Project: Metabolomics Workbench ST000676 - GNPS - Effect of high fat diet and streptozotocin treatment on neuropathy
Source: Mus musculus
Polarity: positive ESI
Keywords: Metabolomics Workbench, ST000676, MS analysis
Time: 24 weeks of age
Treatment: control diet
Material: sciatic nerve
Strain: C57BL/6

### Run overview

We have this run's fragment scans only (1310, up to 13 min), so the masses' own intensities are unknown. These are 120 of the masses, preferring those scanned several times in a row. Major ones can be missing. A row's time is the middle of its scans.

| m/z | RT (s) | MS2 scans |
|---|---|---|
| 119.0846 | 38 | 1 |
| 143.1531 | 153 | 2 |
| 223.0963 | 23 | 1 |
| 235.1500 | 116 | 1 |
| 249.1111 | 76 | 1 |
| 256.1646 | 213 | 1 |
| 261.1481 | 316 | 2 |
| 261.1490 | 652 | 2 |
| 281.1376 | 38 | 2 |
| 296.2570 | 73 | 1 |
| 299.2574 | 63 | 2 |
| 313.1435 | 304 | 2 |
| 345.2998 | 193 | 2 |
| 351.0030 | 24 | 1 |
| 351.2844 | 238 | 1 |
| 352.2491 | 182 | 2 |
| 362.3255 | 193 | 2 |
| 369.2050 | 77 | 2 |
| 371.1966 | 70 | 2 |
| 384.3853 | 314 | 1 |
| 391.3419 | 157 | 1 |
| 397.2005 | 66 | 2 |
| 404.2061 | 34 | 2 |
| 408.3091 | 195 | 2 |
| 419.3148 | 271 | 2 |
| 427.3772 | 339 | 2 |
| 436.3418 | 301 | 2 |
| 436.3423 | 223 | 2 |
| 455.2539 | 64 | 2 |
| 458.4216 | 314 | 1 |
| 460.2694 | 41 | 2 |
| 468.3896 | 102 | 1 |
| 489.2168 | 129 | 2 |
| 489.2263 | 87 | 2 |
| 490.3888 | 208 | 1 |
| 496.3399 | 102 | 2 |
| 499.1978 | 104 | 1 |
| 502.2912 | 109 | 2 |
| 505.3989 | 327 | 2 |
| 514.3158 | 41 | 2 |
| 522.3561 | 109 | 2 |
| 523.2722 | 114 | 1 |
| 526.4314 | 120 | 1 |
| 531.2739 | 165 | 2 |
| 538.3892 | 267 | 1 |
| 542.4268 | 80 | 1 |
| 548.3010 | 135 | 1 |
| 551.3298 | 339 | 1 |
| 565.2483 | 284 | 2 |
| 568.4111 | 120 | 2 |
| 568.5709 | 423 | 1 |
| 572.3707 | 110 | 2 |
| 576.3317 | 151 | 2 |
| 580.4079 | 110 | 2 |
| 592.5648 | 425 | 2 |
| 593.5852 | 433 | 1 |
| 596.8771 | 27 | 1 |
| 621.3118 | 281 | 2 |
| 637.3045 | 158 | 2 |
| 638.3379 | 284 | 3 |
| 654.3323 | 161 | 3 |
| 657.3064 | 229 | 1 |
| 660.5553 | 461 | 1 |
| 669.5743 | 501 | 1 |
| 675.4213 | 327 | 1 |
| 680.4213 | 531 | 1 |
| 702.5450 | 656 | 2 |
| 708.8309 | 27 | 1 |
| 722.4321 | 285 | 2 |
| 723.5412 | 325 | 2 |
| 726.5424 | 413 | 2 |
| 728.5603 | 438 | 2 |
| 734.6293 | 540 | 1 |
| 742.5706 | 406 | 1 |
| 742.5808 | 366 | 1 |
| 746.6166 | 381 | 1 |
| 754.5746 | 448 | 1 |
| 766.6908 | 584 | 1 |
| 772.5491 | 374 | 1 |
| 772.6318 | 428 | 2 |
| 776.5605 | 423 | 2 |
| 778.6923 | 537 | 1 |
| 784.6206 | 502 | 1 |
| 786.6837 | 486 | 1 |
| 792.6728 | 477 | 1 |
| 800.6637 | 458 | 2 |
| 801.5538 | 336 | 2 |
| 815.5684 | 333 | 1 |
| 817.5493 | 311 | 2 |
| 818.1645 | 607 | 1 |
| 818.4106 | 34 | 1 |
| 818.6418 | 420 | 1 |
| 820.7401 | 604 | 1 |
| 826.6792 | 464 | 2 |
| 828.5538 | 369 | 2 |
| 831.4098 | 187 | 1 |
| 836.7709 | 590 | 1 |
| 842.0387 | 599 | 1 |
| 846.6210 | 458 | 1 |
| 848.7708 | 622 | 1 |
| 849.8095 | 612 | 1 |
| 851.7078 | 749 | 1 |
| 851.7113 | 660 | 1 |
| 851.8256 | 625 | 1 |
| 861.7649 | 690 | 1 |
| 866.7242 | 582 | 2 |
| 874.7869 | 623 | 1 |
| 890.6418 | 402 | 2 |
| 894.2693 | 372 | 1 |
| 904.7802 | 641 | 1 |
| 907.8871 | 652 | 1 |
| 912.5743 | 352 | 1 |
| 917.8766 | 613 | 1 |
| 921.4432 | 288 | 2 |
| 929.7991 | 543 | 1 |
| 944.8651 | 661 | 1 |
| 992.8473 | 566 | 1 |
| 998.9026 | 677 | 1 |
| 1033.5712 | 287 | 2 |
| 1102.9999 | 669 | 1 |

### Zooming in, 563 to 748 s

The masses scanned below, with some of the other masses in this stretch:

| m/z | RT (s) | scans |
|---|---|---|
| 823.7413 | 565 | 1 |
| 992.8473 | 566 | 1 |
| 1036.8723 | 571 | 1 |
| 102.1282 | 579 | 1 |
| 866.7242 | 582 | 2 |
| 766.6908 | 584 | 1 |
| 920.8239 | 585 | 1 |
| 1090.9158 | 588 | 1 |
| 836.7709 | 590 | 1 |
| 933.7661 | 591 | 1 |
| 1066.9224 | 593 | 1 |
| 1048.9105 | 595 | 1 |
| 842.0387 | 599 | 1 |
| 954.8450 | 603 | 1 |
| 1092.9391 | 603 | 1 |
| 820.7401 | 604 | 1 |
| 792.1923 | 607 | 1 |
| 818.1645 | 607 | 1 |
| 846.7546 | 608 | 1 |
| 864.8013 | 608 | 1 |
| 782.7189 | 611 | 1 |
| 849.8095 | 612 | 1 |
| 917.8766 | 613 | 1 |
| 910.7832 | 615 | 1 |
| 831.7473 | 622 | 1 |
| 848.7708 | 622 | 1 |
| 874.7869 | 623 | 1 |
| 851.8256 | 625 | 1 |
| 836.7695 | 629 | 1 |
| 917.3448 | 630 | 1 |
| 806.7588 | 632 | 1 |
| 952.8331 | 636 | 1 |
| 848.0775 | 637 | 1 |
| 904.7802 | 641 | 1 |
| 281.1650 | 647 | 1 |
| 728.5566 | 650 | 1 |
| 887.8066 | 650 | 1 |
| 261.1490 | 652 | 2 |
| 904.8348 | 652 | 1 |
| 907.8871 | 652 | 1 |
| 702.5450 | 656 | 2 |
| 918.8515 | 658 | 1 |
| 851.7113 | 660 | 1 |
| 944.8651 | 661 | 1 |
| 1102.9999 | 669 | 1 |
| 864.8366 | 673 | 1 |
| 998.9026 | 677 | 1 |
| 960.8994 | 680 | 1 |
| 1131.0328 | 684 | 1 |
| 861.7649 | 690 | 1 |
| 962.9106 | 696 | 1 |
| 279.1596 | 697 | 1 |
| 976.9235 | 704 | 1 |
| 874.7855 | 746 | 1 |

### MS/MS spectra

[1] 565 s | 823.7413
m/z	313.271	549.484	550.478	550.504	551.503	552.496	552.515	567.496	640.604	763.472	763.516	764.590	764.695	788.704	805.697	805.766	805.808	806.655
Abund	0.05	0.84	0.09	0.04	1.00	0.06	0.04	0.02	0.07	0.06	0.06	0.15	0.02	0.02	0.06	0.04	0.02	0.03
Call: Ion formula probably C51H99O7+.
Peaks:
- 551.503: C35H67O4+
- 549.484: C35H65O4+
- 313.271: C19H37O3+

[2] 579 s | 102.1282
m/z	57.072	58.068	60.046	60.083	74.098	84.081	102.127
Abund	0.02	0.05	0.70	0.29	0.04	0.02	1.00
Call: Ion formula probably C6H16N+.

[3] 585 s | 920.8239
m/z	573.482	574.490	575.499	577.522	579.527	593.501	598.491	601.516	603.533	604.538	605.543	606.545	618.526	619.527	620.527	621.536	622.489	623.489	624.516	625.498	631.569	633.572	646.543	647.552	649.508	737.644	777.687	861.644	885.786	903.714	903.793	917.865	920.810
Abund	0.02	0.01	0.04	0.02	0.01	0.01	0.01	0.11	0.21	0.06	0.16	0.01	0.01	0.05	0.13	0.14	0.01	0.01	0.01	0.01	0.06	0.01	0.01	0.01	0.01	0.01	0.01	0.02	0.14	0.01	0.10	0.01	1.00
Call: Composition C57H110NO7+; not identified further. Likely class: Glycerolipids.
Peaks:
- 903.793: C57H107O7+ (loss of NH3)
- 885.786: C57H105O6+ (loss of H2O + NH3)
- 620.527: C38H70NO5+
- 619.527: C39H71O5+
- 618.526: C35H72NO7+
- 603.533: C39H71O4+
- 575.499: C37H67O4+

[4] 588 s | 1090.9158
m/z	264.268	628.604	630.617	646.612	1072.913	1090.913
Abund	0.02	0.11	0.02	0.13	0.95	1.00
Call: [M+H]+ of C66H123NO10; a weak lead is CCCCCCC=CCCCCCCCCCC(=O)OC1C(OCC(NC(=O)C(O)CCCCCCCCCCCCCCC=CCCCCCCCC)C(O)C=CCCCCCCCCCCC)OC(CO)C(O)C1O or something close to it. Likely class: Sphingolipids.
Peaks:
- 1090.913: C66H124NO10+ precursor
- 1072.913: C66H122NO9+ (loss of H2O)
- 646.612: C42H80NO3+
- 628.604: C42H78NO2+

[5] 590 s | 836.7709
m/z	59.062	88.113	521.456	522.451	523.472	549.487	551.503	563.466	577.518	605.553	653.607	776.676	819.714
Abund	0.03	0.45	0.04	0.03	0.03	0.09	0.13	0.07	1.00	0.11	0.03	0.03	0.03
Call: Composition C52H102NO6+; not identified further. Likely class: Glycerolipids.
Peaks:
- 577.518: C37H69O4+
- 551.503: C35H67O4+
- 549.487: C35H65O4+

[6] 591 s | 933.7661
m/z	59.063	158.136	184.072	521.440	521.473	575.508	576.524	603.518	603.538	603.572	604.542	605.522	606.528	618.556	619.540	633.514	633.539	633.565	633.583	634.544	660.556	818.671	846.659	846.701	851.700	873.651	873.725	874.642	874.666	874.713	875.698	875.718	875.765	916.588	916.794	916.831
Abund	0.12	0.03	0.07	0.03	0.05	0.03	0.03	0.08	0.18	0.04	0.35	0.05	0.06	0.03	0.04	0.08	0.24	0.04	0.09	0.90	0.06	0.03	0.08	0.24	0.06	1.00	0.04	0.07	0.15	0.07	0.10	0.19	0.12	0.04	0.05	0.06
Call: Ion formula probably C59H101N2O6+. This ion alone may not settle the call.
Peaks:
- 875.765: C58H101NO4+•
- 875.718: C56H95N2O5+ (loss of C3H6O)
- 875.698: C56H93NO6+•
- 851.700: C57H91N2O3+
- 846.659: C54H88NO6+ (loss of C5H13N)
- 660.556: C41H74NO5+
- 634.544: C42H70N2O2+•
- 633.539: C40H73O5+
- 633.514: C38H69N2O5+
- 605.522: C37H69N2O4+
- 604.542: C42H70NO+
- 521.473: C37H61O+

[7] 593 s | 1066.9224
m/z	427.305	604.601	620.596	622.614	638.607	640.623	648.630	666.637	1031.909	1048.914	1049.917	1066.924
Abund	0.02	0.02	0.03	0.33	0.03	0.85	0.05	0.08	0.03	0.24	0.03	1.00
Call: [M+H]+ of C64H123NO10; a weak lead is CCCCCCCCCCCC=CC(O)C(COC1OC(CO)C(O)C(O)C1OC(=O)CCCCCCCCCCCCCCC)NC(=O)C(O)CCCCCCCCCCCCCCCCCCCCCCCC or something close to it. Likely class: Sphingolipids.
Peaks:
- 1066.924: C64H124NO10+ precursor
- 1048.914: C64H122NO9+ (loss of H2O)
- 666.637: C42H84NO4+
- 648.630: C42H82NO3+
- 640.623: C40H82NO4+
- 622.614: C40H80NO3+

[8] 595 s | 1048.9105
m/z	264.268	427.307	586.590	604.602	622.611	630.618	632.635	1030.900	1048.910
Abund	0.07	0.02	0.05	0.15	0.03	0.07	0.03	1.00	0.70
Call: Ion formula probably C64H122NO9+. Likely class: Sphingolipids.
Peaks:
- 1048.910: C64H122NO9+ precursor
- 1030.900: C64H120NO8+ (loss of H2O)
- 630.618: C42H80NO2+
- 604.602: C40H78NO2+
- 586.590: C40H76NO+
- 264.268: C18H34N+

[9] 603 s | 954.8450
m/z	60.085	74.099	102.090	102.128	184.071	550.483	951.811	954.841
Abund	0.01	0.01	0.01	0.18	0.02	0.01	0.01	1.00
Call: Ion formula probably C61H112NO6+. A better scan would help confirm this.

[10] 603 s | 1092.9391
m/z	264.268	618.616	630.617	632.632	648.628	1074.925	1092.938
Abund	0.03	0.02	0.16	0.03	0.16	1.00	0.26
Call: Likely formula C66H125NO10 ([M+H]+, ion C66H126NO10+).
Peaks:
- 1092.938: C66H126NO10+ precursor
- 1074.925: C66H124NO9+ (loss of H2O)
- 648.628: C42H82NO3+
- 630.617: C42H80NO2+
Ranked candidates for C66H125NO10 [M+H]+:
- CCCCCCC=CCCCCCCCCCC(=O)OC1C(OCC(NC(=O)C(O)CCCCCCCCCCCCCCCCCCCCCC)C(O)C=CCCCCCCCCCCCCC)OC(CO)C(O)C1O 15%
- none of these 85%

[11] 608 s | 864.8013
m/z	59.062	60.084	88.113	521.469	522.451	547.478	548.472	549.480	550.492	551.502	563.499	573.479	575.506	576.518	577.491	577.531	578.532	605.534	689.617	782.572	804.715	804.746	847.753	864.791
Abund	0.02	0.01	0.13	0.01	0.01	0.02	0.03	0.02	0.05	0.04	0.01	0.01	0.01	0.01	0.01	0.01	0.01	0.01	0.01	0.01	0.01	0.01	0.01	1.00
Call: Composition C54H106NO6+; not identified further. Likely class: Glycerolipids.
Peaks:
- 864.791: C54H106NO6+ precursor
- 804.746: C51H98NO5+ (loss of C3H8O)
- 576.518: C33H70NO6+
- 563.499: C36H67O4+
- 551.502: C35H67O4+
- 522.451: C32H60NO4+

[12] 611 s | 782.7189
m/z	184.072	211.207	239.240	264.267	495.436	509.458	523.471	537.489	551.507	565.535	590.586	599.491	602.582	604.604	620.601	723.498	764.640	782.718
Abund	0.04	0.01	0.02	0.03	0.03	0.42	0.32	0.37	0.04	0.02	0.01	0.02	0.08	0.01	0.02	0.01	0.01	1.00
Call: Ion formula probably C48H96NO6+.
Peaks:
- 782.718: C48H96NO6+ precursor
- 537.489: C34H65O4+
- 523.471: C33H63O4+
- 509.458: C32H61O4+
- 495.436: C31H59O4+
- 264.267: C18H34N+

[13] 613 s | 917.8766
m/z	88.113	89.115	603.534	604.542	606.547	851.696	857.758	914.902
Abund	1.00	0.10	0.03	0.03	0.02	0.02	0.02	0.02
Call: Ion formula probably C59H114NO5+. The selected precursor is its M+1 isotope peak.

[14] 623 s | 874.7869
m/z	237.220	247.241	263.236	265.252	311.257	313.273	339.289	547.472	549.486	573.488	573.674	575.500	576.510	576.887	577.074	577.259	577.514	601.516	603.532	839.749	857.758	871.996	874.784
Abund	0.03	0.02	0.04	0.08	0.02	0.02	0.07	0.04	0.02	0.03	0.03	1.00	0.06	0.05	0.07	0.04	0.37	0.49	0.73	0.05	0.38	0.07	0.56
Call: [M+NH4]+ of TG 52:3, C55H100O6 (rule-based lipid annotation).
Peaks:
- 874.784: C55H104NO6+ precursor
- 857.758: C55H101O6+ (loss of NH3)
- 839.749: C55H99O5+ (loss of H2O + NH3)
- 603.532: C39H71O4+
- 601.516: C39H69O4+
- 577.514: C37H69O4+
- 575.500: C37H67O4+
- 339.289: C21H39O3+
- 265.252: C18H33O+

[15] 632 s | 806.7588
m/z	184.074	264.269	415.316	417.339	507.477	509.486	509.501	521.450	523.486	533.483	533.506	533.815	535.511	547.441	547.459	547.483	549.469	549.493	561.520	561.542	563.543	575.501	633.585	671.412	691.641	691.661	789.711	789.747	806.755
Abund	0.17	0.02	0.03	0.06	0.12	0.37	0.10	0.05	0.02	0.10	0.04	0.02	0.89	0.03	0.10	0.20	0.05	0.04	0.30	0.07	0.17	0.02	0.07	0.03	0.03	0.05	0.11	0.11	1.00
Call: Composition C51H100NO5+; not identified further. A better scan would help confirm this.

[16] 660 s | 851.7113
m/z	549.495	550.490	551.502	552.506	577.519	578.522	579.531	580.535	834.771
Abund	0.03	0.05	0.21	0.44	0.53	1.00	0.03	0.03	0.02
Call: Ion formula probably C53H96NaO6+.
Peaks:
- 577.519: C37H69O4+

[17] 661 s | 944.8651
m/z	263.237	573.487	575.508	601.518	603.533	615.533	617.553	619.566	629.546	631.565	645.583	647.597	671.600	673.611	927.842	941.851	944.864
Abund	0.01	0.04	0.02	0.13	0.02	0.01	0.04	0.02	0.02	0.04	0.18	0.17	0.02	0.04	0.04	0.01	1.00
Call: Composition C60H114NO6+; not identified further.
Peaks:
- 944.864: C60H114NO6+ precursor
- 673.611: C44H81O4+
- 647.597: C42H79O4+
- 645.583: C42H77O4+
- 631.565: C41H75O4+
- 629.546: C41H73O4+
- 619.566: C40H75O4+
- 615.533: C40H71O4+
- 603.533: C39H71O4+
- 601.518: C39H69O4+
- 573.487: C37H65O4+

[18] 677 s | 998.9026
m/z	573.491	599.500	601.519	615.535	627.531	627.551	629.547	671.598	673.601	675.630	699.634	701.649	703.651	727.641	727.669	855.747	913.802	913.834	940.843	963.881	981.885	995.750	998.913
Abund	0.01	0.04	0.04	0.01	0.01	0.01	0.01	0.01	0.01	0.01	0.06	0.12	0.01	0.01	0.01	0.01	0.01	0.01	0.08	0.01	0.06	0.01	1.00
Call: Composition C64H120NO6+; not identified further. Likely class: Glycerolipids.
Peaks:
- 998.913: C64H120NO6+ precursor
- 981.885: C64H117O6+ (loss of NH3)
- 940.843: C61H112O6+•
- 913.834: C63H109O3+
- 675.630: C44H83O4+
- 671.598: C44H79O4+
- 629.547: C41H73O4+
- 627.551: C38H75O6+
- 627.531: C41H71O4+
- 615.535: C40H71O4+
- 601.519: C39H69O4+
- 599.500: C39H67O4+

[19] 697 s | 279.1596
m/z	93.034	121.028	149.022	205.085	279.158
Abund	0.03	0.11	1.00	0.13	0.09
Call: Likely formula C16H22O4 ([M+H]+, ion C16H23O4+).
Peaks:
- 279.158: C16H23O4+ precursor
- 205.085: C12H13O3+ (loss of C4H10O)
- 149.022: C8H5O3+
- 121.028: C7H5O2+
Ranked candidates for C16H22O4 [M+H]+:
- Octyl hydrogen phthalate, CCCCCCCCOC(=O)c1ccccc1C(=O)O 46%
- Dibutyl phthalate, CCCCOC(=O)c1ccccc1C(=O)OCCCC 11%
- Diisobutyl phthalate, CC(C)COC(=O)c1ccccc1C(=O)OCC(C)C 4%
- none of these 39%

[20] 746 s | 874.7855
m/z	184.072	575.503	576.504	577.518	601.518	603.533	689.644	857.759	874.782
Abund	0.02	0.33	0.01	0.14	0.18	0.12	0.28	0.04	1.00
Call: triacylglycerol; TG 52:3; C55H100O6; [M+NH4]+.
Peaks:
- 874.782: C55H104NO6+ precursor
- 857.759: C55H101O6+ (loss of NH3)
- 689.644: C45H85O4+
- 603.533: C39H71O4+
- 601.518: C39H69O4+
- 577.518: C37H69O4+
- 575.503: C37H67O4+

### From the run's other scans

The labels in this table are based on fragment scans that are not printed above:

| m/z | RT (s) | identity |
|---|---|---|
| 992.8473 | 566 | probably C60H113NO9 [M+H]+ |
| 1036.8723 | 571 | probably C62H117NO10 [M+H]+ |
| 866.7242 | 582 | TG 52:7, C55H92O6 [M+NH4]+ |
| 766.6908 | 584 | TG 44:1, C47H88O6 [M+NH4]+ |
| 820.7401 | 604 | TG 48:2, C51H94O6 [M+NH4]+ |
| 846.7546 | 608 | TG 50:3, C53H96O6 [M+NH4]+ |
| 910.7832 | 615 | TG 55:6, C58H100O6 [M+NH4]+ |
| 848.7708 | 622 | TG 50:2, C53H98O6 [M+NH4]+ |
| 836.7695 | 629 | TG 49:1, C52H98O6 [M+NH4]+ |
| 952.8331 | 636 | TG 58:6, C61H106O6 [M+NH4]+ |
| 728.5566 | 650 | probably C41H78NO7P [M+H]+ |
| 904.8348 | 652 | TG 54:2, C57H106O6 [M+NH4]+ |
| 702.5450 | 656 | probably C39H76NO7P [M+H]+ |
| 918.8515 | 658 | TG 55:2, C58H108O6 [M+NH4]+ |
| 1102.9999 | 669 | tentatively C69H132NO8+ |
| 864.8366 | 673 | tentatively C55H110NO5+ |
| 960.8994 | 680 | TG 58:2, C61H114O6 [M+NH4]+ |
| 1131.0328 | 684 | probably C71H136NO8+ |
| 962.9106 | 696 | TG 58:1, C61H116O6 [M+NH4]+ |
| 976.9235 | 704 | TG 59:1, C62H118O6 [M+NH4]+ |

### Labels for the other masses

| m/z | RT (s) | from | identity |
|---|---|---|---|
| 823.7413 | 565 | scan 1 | tentatively C51H99O7+ |
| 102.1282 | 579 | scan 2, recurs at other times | tentatively C6H16N+ (perhaps background, or a peak's tail) |
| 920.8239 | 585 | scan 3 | C57H110NO7+ |
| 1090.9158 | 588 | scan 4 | tentatively CCCCCCC=CCCCCCCCCCC(=O)OC1C(OCC(NC(=O)C(O)CCCCCCCCCCCCCCC=CCCCCCCCC)C(O)C=CCCCCCCCCCCC)OC(CO)C(O)C1O or an isomer, C66H123NO10 [M+H]+ |
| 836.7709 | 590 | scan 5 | C52H102NO6+ |
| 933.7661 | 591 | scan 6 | tentatively C59H101N2O6+ |
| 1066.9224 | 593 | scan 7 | tentatively CCCCCCCCCCCC=CC(O)C(COC1OC(CO)C(O)C(O)C1OC(=O)CCCCCCCCCCCCCCC)NC(=O)C(O)CCCCCCCCCCCCCCCCCCCCCCCC or an isomer, C64H123NO10 [M+H]+ |
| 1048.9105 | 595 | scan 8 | tentatively C64H122NO9+ |
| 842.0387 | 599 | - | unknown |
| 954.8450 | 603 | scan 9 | tentatively C61H112NO6+ |
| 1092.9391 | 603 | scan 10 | probably C66H125NO10 [M+H]+ |
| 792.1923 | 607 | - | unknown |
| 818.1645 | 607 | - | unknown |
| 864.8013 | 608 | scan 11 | C54H106NO6+ |
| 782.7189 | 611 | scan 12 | tentatively C48H96NO6+ |
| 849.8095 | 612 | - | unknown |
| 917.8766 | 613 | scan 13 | perhaps an isotope peak of C59H114NO5+ |
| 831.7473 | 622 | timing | probably [M+H]+ of the molecule that gives 848.7708 (TG 50:2) |
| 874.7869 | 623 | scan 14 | TG 52:3, C55H100O6 [M+NH4]+ |
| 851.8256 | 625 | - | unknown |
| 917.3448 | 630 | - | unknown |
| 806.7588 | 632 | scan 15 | probably C51H100NO5+ |
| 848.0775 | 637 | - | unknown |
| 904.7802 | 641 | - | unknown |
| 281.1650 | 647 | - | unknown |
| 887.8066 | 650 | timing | probably [M+H]+ of the molecule that gives 904.8348 (TG 54:2) |
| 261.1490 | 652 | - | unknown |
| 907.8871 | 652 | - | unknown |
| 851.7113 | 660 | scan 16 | tentatively C53H96NaO6+ |
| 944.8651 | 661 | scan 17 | C60H114NO6+ |
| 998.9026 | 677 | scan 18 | C64H120NO6+ |
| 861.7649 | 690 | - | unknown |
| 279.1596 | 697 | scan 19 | probably C16H22O4 [M+H]+ |
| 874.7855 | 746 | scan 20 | TG 52:3, C55H100O6 [M+NH4]+ |

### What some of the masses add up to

- At 622 s, 2 masses probably come from one molecule, TG 50:2 (C53H98O6): 848.7708 [M+NH4]+ and 831.7473 [M+H]+.
- At 652 s, 2 masses probably come from one molecule, TG 54:2 (C57H106O6): 904.8348 [M+NH4]+ and 887.8066 [M+H]+.